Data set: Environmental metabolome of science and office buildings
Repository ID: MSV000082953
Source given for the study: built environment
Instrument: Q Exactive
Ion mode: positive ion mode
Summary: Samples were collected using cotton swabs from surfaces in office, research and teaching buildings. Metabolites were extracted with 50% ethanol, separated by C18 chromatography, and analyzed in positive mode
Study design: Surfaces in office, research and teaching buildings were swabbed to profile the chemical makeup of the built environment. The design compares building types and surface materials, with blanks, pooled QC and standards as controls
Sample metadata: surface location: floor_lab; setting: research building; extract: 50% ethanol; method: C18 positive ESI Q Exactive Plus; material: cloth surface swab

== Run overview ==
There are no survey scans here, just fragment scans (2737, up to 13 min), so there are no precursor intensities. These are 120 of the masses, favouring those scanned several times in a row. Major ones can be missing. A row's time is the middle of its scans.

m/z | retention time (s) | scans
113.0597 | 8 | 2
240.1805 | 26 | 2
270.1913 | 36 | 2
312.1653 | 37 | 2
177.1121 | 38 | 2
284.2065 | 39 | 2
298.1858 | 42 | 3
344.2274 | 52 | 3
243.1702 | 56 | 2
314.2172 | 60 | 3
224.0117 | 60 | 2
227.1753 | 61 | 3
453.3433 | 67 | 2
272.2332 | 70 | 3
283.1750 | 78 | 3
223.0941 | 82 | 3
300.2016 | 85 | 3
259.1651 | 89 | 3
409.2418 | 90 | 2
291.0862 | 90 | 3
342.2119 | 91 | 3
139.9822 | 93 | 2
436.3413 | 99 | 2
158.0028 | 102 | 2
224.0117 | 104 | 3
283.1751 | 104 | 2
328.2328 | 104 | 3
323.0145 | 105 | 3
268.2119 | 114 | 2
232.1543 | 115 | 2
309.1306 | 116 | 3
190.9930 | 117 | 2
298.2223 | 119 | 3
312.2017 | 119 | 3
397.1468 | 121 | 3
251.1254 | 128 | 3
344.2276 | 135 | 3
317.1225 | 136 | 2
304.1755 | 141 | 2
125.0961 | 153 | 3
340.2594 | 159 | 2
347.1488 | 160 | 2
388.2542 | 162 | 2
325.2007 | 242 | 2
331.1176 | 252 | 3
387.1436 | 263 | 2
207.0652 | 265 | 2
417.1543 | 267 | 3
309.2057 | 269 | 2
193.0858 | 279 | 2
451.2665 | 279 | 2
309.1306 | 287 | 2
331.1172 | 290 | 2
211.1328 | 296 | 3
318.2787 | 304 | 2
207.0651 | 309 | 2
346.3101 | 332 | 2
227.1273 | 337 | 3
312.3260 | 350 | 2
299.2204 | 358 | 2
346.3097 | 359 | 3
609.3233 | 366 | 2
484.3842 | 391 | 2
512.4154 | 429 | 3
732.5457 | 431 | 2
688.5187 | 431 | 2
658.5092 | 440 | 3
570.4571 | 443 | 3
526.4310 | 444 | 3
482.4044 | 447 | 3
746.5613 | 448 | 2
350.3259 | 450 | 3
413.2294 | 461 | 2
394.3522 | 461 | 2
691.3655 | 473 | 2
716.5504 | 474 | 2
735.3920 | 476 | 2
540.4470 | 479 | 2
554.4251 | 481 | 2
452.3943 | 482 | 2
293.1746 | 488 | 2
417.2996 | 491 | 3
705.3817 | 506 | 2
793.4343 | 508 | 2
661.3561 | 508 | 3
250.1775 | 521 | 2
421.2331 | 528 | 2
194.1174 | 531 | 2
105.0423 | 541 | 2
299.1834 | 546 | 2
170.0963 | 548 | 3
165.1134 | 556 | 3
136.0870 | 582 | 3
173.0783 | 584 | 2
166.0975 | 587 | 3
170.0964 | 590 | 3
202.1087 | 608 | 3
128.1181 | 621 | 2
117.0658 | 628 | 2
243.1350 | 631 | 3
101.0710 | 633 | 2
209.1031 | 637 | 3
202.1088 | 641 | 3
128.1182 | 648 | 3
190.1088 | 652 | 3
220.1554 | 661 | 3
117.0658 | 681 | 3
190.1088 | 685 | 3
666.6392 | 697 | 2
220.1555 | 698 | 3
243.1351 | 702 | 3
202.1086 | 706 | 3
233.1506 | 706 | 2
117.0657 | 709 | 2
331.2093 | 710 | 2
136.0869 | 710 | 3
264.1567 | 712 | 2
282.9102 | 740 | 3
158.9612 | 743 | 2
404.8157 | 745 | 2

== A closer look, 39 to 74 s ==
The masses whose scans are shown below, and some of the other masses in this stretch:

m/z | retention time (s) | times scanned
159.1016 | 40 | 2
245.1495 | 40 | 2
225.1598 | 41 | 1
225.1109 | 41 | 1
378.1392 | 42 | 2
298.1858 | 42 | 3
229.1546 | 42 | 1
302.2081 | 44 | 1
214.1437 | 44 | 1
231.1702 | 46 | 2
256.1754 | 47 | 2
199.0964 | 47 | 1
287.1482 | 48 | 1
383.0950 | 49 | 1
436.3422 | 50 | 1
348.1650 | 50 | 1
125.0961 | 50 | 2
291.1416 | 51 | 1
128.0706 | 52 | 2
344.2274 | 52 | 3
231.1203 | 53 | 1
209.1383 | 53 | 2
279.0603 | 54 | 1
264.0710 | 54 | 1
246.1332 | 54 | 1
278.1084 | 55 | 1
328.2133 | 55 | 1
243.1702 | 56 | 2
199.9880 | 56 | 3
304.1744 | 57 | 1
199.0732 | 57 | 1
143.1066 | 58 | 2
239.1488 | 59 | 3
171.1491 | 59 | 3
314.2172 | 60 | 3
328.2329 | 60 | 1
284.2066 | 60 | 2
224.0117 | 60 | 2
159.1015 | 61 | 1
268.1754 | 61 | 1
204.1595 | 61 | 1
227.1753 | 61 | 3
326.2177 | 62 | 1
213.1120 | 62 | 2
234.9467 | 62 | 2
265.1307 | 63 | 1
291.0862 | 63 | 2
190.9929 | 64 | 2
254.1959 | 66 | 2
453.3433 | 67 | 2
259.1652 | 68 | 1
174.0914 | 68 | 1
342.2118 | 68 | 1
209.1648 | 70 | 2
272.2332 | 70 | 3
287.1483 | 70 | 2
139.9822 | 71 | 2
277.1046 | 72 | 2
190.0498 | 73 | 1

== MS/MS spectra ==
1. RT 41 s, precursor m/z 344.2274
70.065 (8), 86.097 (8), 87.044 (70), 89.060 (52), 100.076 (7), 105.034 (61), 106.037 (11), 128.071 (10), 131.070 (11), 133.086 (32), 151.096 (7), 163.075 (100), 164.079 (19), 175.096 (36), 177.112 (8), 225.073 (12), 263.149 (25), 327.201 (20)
Likely heptaethylene glycol, OCCOCCOCCOCCOCCOCCOCCO (C14H30O8, [M+NH4]+). Confidence 0.74.
Ranked candidates for C14H30O8 [M+NH4]+: heptaethylene glycol, OCCOCCOCCOCCOCCOCCOCCO, p=0.74 | something else, p=0.26
Peak assignments: m/z 87.044 C4H7O2+ | m/z 89.060 C4H9O2+ from *CCOCCO | m/z 105.034 C7H5O+ | m/z 131.070 C6H11O3+ | m/z 133.086 C6H13O3+ from *CCOCCOCCO | m/z 151.096 C6H15O4+ from *OCCOCCOCCO | m/z 163.075 C10H11O2+ | m/z 175.096 C8H15O4+ | m/z 177.112 C8H17O4+ from *CCOCCOCCOCCO | m/z 263.149 C12H23O6+ | m/z 327.201 C14H31O8+ loss of NH3

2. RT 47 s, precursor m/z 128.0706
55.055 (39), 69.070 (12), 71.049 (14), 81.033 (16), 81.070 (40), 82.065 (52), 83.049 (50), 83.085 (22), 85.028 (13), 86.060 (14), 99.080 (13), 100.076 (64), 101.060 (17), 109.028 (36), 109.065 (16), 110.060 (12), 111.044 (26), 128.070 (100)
The ion is C6H10NO2+. Confidence 0.94.
Peak assignments: m/z 55.055 C4H7+ loss of C2H3NO2 | m/z 69.070 C5H9+ loss of CHNO2 | m/z 71.049 C4H7O+ loss of C2H3NO | m/z 81.033 C5H5O+ loss of CH5NO | m/z 82.065 C5H8N+ loss of CH2O2 | m/z 83.049 C5H7O+ loss of CH3NO | m/z 85.028 C4H5O2+ loss of C2H5N | m/z 86.060 C4H8NO+ loss of C2H2O | m/z 100.076 C5H10NO+ loss of CO | m/z 101.060 C5H9O2+ loss of HCN | m/z 110.060 C6H8NO+ loss of H2O | m/z 111.044 C6H7O2+ loss of NH3 | m/z 128.070 precursor

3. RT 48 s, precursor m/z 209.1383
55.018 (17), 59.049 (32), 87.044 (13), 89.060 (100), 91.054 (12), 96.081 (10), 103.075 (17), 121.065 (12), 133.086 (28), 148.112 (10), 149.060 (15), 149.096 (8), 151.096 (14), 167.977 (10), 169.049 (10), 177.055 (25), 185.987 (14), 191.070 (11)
Likely formula C9H20O5 ([M+H]+, ion C9H21O5+). Confidence 0.97. Likely class: Organooxygen compounds.
Peak assignments: m/z 55.018 C3H3O+ | m/z 59.049 C3H7O+ loss of C6H14O4 | m/z 87.044 C4H7O2+ | m/z 89.060 C4H9O2+ loss of C5H12O3 | m/z 91.054 C7H7+ | m/z 103.075 C5H11O2+ loss of C4H10O3 | m/z 121.065 C8H9O+ | m/z 133.086 C6H13O3+ loss of C3H8O2 | m/z 151.096 C6H15O4+ loss of C3H6O

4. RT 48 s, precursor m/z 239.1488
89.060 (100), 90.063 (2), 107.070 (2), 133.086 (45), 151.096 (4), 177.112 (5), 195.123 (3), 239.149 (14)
The ion is C10H23O6+. Confidence 1.00. Likely class: Organooxygen compounds.
Peak assignments: m/z 89.060 C4H9O2+ loss of C6H14O4 | m/z 133.086 C6H13O3+ loss of C4H10O3 | m/z 177.112 C8H17O4+ loss of C2H6O2 | m/z 239.149 precursor

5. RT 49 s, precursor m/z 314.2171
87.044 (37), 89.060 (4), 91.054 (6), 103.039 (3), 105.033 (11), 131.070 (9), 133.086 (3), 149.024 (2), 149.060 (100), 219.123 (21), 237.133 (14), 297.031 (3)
Best ion formula, uncertain: C13H32NO7+. This spectrum alone may not be enough to confirm it. Confidence 0.68.
Ranked candidates for C13H28O7 [M+NH4]+: hexaethylene glycol monomethyl ether, COCCOCCOCCOCCOCCOCCO, p=0.21 | OCCCOCCOCCOCCOCCOCCO, p=0.04 | something else, p=0.75
Peak assignments: m/z 87.044 C4H7O2+ | m/z 91.054 C7H7+ | m/z 105.033 C7H5O+ | m/z 131.070 C6H11O3+ | m/z 149.060 C9H9O2+ | m/z 219.123 C10H19O5+ | m/z 237.133 C10H21O6+

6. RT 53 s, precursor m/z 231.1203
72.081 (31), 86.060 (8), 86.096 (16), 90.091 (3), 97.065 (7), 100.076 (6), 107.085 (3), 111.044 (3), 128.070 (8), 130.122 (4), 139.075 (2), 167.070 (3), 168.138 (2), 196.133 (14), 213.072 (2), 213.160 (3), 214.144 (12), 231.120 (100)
Comes out with scan 3, and together they fit one molecule, C9H20O5, as [M+H]+ there and [M+Na]+ here. Without that clue: Low-mass fragments fit 107.085 C8H11+, 100.076 C5H10NO+, 90.091 C4H12NO+, 86.096 C5H12N+, 86.060 C4H8NO+, 72.081 C4H10N+. Often a marker: 86.096 (leucine or isoleucine immonium); isomers are possible. Formula: undetermined. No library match.

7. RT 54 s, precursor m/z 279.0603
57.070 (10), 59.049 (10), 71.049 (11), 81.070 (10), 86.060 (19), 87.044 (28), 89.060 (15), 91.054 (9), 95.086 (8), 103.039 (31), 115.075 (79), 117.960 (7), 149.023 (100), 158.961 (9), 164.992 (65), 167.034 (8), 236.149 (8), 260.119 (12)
Low-mass fragments fit 115.075 C6H11O2+, 103.039 C4H7O3+, 91.054 C7H7+, 89.060 C4H9O2+, 87.044 C4H7O2+, 86.060 C4H8NO+, 81.070 C6H9+, 71.049 C4H7O+, 59.049 C3H7O+, 57.070 C4H9+. Often a marker: 89.060 (polyethylene glycol unit); isomers are possible. Formula: undetermined. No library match.

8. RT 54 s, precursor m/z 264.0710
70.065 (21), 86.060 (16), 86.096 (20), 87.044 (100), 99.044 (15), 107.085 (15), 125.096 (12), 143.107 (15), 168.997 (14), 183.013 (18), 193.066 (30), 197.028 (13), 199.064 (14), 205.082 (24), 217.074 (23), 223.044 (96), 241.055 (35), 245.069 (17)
Best ion formula, uncertain: C9H14NO8+. A better scan would help confirm this. Confidence 0.82.
Peak assignments: m/z 70.065 C4H8N+ loss of C5H6O8 | m/z 86.060 C4H8NO+ loss of C5H6O7 | m/z 86.096 C5H12N+ loss of C4H2O8 | m/z 87.044 C4H7O2+ loss of C5H7NO6 | m/z 99.044 C5H7O2+ loss of C4H7NO6 | m/z 183.013 C4H7O8+ loss of C5H7N | m/z 197.028 C5H9O8+ loss of C4H5N

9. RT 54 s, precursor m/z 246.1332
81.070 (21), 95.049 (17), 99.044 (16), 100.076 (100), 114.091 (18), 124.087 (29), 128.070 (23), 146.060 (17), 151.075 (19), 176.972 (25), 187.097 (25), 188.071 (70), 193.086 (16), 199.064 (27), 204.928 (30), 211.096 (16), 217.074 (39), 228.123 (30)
Best ion formula, uncertain: C11H20NO5+. Confidence 0.89.
Peak assignments: m/z 81.070 C6H9+ loss of C5H11NO5 | m/z 95.049 C6H7O+ loss of C5H13NO4 | m/z 99.044 C5H7O2+ loss of C6H13NO3 | m/z 100.076 C5H10NO+ loss of C6H10O4 | m/z 114.091 C6H12NO+ loss of C5H8O4 | m/z 128.070 C6H10NO2+ loss of C5H10O3 | m/z 146.060 C9H8NO+ | m/z 151.075 C9H11O2+ | m/z 187.097 C9H15O4+ loss of C2H5NO | m/z 193.086 C11H13O3+ loss of 2 H2O + NH3 | m/z 211.096 C11H15O4+ loss of H2O + NH3 | m/z 228.123 C11H18NO4+ loss of H2O

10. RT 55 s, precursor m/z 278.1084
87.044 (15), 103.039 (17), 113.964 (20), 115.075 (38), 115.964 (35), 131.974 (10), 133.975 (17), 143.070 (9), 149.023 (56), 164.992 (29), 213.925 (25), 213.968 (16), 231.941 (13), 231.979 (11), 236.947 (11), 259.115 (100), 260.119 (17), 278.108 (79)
Formula: undetermined. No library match.

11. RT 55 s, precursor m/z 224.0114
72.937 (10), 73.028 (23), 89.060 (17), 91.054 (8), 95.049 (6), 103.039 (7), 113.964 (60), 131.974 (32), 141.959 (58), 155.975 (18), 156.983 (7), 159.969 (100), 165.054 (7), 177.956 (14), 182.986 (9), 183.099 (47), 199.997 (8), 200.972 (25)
Probably not a sample metabolite as such: iron adduct ion, FeC7H10N3O2+. Confidence 0.86.

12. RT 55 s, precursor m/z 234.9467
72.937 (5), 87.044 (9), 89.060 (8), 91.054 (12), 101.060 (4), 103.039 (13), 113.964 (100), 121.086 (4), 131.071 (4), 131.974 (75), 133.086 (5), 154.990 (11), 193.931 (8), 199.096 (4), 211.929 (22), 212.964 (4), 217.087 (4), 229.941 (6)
Probably not a sample metabolite as such: iron adduct ion, FeC4H7N2O4S+. Confidence 0.63.

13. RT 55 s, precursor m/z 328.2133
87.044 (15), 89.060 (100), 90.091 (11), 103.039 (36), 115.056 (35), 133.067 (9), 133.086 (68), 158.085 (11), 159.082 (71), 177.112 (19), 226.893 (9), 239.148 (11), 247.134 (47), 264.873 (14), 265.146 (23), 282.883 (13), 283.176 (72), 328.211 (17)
Low-mass fragments fit 133.086 C6H13O3+, 103.039 C4H7O3+, 90.091 C4H12NO+, 89.060 C4H9O2+, 87.044 C4H7O2+. Often a marker: 133.086 (polyethylene glycol unit), 89.060 (polyethylene glycol unit); isomers are possible. Formula: undetermined. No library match.

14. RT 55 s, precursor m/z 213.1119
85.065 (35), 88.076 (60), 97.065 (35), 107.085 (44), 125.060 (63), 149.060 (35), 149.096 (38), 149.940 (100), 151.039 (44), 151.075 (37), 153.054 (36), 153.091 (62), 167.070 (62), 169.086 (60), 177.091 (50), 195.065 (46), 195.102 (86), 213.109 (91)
Precursor loses H2O to 195.102, 2 H2O to 177.091, C2H6O to 167.070, C2H4O2 to 153.091. Low-mass fragments fit 153.054 C8H9O3+, 151.075 C9H11O2+, 149.096 C10H13O+, 125.060 C7H9O2+, 107.085 C8H11+, 97.065 C6H9O+, 88.076 C4H10NO+, 85.065 C5H9O+. Formula: undetermined. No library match.

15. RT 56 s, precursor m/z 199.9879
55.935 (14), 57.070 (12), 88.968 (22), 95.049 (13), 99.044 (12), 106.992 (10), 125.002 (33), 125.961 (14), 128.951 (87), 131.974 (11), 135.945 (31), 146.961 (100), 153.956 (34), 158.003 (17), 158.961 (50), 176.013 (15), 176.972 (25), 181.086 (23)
Probably not a sample metabolite as such: iron adduct ion, FeC5H8N2O3+. Confidence 0.94.

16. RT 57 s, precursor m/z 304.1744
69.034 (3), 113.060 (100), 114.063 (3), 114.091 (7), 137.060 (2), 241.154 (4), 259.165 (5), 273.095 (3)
Likely C=C(C)C(=O)OCCOCCOCCOC(=O)C(=C)C (C14H22O6, [M+NH4]+). Confidence 0.73. Likely class: Carboxylic acids and derivatives.
Ranked candidates for C14H22O6 [M+NH4]+: C=C(C)C(=O)OCCOCCOCCOC(=O)C(=C)C, p=0.73 | something else, p=0.27
Peak assignments: m/z 113.060 C6H9O2+ from *CCOC(=O)C(=C)C

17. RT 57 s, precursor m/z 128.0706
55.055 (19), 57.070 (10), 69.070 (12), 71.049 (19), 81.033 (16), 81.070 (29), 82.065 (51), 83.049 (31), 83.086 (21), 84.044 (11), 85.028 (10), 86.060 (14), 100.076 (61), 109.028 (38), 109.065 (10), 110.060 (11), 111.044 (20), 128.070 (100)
The ion is C6H10NO2+. Confidence 0.96.
Peak assignments: m/z 55.055 C4H7+ loss of C2H3NO2 | m/z 57.070 C4H9+ loss of C2HNO2 | m/z 69.070 C5H9+ loss of CHNO2 | m/z 71.049 C4H7O+ loss of C2H3NO | m/z 81.033 C5H5O+ loss of CH5NO | m/z 82.065 C5H8N+ loss of CH2O2 | m/z 83.049 C5H7O+ loss of CH3NO | m/z 84.044 C4H6NO+ loss of C2H4O | m/z 85.028 C4H5O2+ loss of C2H5N | m/z 86.060 C4H8NO+ loss of C2H2O | m/z 100.076 C5H10NO+ loss of CO | m/z 110.060 C6H8NO+ loss of H2O | m/z 111.044 C6H7O2+ loss of NH3 | m/z 128.070 precursor

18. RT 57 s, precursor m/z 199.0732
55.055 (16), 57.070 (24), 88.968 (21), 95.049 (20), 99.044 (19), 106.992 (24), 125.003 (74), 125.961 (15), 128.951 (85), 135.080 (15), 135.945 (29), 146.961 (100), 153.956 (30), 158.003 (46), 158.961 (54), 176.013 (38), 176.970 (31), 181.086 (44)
Best ion formula, uncertain: C11H12NaO2+. This ion alone may not settle the call. Much of the strong signal is not assigned to this ion.

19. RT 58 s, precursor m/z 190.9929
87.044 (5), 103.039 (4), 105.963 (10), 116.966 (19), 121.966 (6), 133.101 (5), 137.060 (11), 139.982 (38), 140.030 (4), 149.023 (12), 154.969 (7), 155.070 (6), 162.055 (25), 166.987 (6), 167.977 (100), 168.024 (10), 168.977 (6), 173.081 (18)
Reads as inorganic or metal-containing ion. Confidence 0.80.

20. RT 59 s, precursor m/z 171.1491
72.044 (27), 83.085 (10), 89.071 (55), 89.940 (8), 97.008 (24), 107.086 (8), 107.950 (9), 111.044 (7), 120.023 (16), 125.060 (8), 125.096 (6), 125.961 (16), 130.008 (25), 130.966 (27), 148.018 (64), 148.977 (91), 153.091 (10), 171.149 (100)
Best ion formula, uncertain: C9H19N2O+. A better scan would help confirm this. Much of the strong signal is not assigned to this ion.

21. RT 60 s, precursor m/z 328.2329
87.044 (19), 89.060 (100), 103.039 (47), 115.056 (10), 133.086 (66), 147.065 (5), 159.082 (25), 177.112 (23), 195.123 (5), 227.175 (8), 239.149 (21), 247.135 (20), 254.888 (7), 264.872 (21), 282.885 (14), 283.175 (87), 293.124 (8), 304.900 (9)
[M+NH4]+ of C14H30O7; best candidate, uncertain: CCOCCOCCOCCOCCOCCOCCO. Confidence 0.56. Likely class: Organooxygen compounds.
Ranked candidates for C14H30O7 [M+NH4]+: CCOCCOCCOCCOCCOCCOCCO, p=0.56 | something else, p=0.44
Peak assignments: m/z 87.044 C4H7O2+ | m/z 89.060 C4H9O2+ | m/z 103.039 C4H7O3+ | m/z 133.086 C6H13O3+ | m/z 147.065 C6H11O4+ | m/z 177.112 C8H17O4+ | m/z 195.123 C8H19O5+ loss of C6H15NO2 | m/z 239.149 C10H23O6+ loss of C4H11NO | m/z 283.175 C12H27O7+ loss of C2H7N

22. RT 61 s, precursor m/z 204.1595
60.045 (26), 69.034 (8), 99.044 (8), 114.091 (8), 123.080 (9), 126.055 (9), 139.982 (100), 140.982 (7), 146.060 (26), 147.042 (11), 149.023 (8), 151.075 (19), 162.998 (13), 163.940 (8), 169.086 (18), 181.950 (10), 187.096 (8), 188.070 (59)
Best ion formula, uncertain: C10H22NO3+. A better scan would help confirm this. Much of the strong signal is not assigned to this ion.

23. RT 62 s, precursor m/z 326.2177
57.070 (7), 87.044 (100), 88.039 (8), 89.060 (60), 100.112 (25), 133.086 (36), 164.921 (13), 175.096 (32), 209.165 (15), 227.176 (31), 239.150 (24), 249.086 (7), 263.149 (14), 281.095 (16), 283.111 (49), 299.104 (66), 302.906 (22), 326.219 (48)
Best ion formula, uncertain: C14H32NO7+. Confidence 0.51.
Peak assignments: m/z 57.070 C4H9+ | m/z 87.044 C4H7O2+ | m/z 88.039 C3H6NO2+ | m/z 89.060 C4H9O2+ | m/z 100.112 C6H14N+ | m/z 133.086 C6H13O3+ loss of C8H19NO4 | m/z 175.096 C8H15O4+ | m/z 263.149 C12H23O6+ | m/z 326.219 precursor

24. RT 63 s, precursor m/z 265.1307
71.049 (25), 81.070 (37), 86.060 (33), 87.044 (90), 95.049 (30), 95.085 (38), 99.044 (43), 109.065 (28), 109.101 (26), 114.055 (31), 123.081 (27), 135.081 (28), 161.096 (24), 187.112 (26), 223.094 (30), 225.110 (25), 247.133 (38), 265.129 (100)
Low-mass fragments fit 135.081 C9H11O+, 123.081 C8H11O+, 114.055 C5H8NO2+, 109.101 C8H13+, 109.065 C7H9O+, 99.044 C5H7O2+, 95.085 C7H11+, 95.049 C6H7O+, 87.044 C4H7O2+, 86.060 C4H8NO+, 81.070 C6H9+, 71.049 C4H7O+. Candidate ion formulas, none certain: C10H22N2O4P+, score 0.14. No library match.

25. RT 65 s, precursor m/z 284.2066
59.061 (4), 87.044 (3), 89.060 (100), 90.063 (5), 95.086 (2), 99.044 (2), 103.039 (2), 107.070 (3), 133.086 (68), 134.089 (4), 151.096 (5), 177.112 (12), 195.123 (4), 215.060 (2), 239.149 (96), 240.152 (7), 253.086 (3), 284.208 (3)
[M+NH4]+ of C12H26O6; best candidate, uncertain: 3,6,9,12,15-Pentaoxaheptadecan-1-ol, CCOCCOCCOCCOCCOCCO. Confidence 0.54. Likely class: Organooxygen compounds.
Ranked candidates for C12H26O6 [M+NH4]+: 3,6,9,12,15-Pentaoxaheptadecan-1-ol, CCOCCOCCOCCOCCOCCO, p=0.54 | something else, p=0.46
Peak assignments: m/z 89.060 C4H9O2+ | m/z 133.086 C6H13O3+ | m/z 151.096 C6H15O4+ loss of C6H15NO2 | m/z 239.149 C10H23O6+ loss of C2H7N | m/z 284.208 precursor

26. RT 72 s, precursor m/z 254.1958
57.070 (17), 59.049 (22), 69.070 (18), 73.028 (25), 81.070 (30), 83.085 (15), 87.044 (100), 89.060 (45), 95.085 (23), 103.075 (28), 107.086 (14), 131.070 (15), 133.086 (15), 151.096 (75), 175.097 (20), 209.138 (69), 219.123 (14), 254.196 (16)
Likely formula C11H24O5 ([M+NH4]+, ion C11H28NO5+). A better scan would help confirm this. Confidence 0.70.
Peak assignments: m/z 57.070 C4H9+ | m/z 59.049 C3H7O+ | m/z 69.070 C5H9+ | m/z 73.028 C3H5O2+ | m/z 81.070 C6H9+ | m/z 83.085 C6H11+ | m/z 87.044 C4H7O2+ | m/z 89.060 C4H9O2+ | m/z 95.085 C7H11+ | m/z 103.075 C5H11O2+ | m/z 107.086 C8H11+ | m/z 131.070 C6H11O3+ | m/z 133.086 C6H13O3+ | m/z 151.096 C6H15O4+ loss of C5H13NO | m/z 209.138 C9H21O5+ loss of C2H7N | m/z 254.196 precursor

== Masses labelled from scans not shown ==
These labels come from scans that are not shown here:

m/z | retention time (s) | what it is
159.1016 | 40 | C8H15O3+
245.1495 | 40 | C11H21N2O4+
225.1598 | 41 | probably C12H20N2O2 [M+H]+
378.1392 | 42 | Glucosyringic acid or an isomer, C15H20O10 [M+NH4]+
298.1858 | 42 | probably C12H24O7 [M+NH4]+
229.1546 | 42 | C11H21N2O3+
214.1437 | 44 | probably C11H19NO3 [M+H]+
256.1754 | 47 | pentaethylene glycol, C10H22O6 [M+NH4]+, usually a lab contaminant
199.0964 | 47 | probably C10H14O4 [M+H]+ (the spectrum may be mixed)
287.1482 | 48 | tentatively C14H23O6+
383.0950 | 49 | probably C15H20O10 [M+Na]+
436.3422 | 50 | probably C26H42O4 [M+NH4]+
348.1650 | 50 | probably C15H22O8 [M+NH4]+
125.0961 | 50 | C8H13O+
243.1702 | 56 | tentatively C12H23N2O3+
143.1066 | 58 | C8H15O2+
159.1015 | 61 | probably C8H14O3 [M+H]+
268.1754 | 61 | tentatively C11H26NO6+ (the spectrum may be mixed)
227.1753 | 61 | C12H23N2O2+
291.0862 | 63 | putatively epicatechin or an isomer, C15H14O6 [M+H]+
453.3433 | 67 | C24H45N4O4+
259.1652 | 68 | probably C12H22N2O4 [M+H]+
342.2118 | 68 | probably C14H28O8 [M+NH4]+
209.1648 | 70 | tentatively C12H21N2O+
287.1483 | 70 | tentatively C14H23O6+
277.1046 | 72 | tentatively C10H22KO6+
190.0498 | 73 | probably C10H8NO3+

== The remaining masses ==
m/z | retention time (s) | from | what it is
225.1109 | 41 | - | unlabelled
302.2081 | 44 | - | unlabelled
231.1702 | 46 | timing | probably [M+NH4]+ of the molecule that gives 214.1437 (C11H19NO3)
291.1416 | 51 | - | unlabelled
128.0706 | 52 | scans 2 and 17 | C6H10NO2+
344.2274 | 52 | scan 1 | likely heptaethylene glycol, C14H30O8 [M+NH4]+, usually a lab contaminant
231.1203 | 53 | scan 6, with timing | probably [M+Na]+ of the molecule that gives 209.1383 (C9H20O5)
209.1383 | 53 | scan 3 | probably C9H20O5 [M+H]+
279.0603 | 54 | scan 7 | unlabelled
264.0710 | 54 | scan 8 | tentatively C9H14NO8+
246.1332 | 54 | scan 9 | tentatively C11H20NO5+
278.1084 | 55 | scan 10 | unlabelled
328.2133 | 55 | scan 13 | unlabelled
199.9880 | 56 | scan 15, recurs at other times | probably an iron adduct ion (perhaps background, or a peak's tail)
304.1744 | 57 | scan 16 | likely C=C(C)C(=O)OCCOCCOCCOC(=O)C(=C)C, C14H22O6 [M+NH4]+, usually a lab contaminant
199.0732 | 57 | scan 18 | tentatively C11H12NaO2+ (the spectrum may be mixed)
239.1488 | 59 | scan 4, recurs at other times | C10H23O6+ (perhaps background, or a peak's tail)
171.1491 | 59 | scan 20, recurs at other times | tentatively C9H19N2O+ (the spectrum may be mixed) (perhaps background, or a peak's tail)
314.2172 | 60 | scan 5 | tentatively C13H32NO7+
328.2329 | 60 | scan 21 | tentatively CCOCCOCCOCCOCCOCCOCCO, C14H30O7 [M+NH4]+, usually a lab contaminant
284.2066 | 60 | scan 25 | tentatively 3,6,9,12,15-Pentaoxaheptadecan-1-ol, C12H26O6 [M+NH4]+, usually a lab contaminant
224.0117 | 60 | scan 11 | probably an iron adduct ion
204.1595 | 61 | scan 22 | tentatively C10H22NO3+ (the spectrum may be mixed)
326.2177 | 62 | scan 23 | tentatively C14H32NO7+
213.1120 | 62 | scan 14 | unlabelled
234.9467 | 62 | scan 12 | probably an iron adduct ion
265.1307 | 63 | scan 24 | unlabelled
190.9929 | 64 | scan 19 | probably an inorganic or metal-containing ion
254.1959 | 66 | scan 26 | probably C11H24O5 [M+NH4]+
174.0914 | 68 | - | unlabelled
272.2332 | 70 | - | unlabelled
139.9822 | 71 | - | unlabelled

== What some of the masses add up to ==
- At 44 s, 2 masses probably come from one molecule, C11H19NO3: 214.1437 [M+H]+ and 231.1702 [M+NH4]+.
- At 53 s, 2 masses probably come from one molecule, C9H20O5: 209.1383 [M+H]+ and 231.1203 [M+Na]+.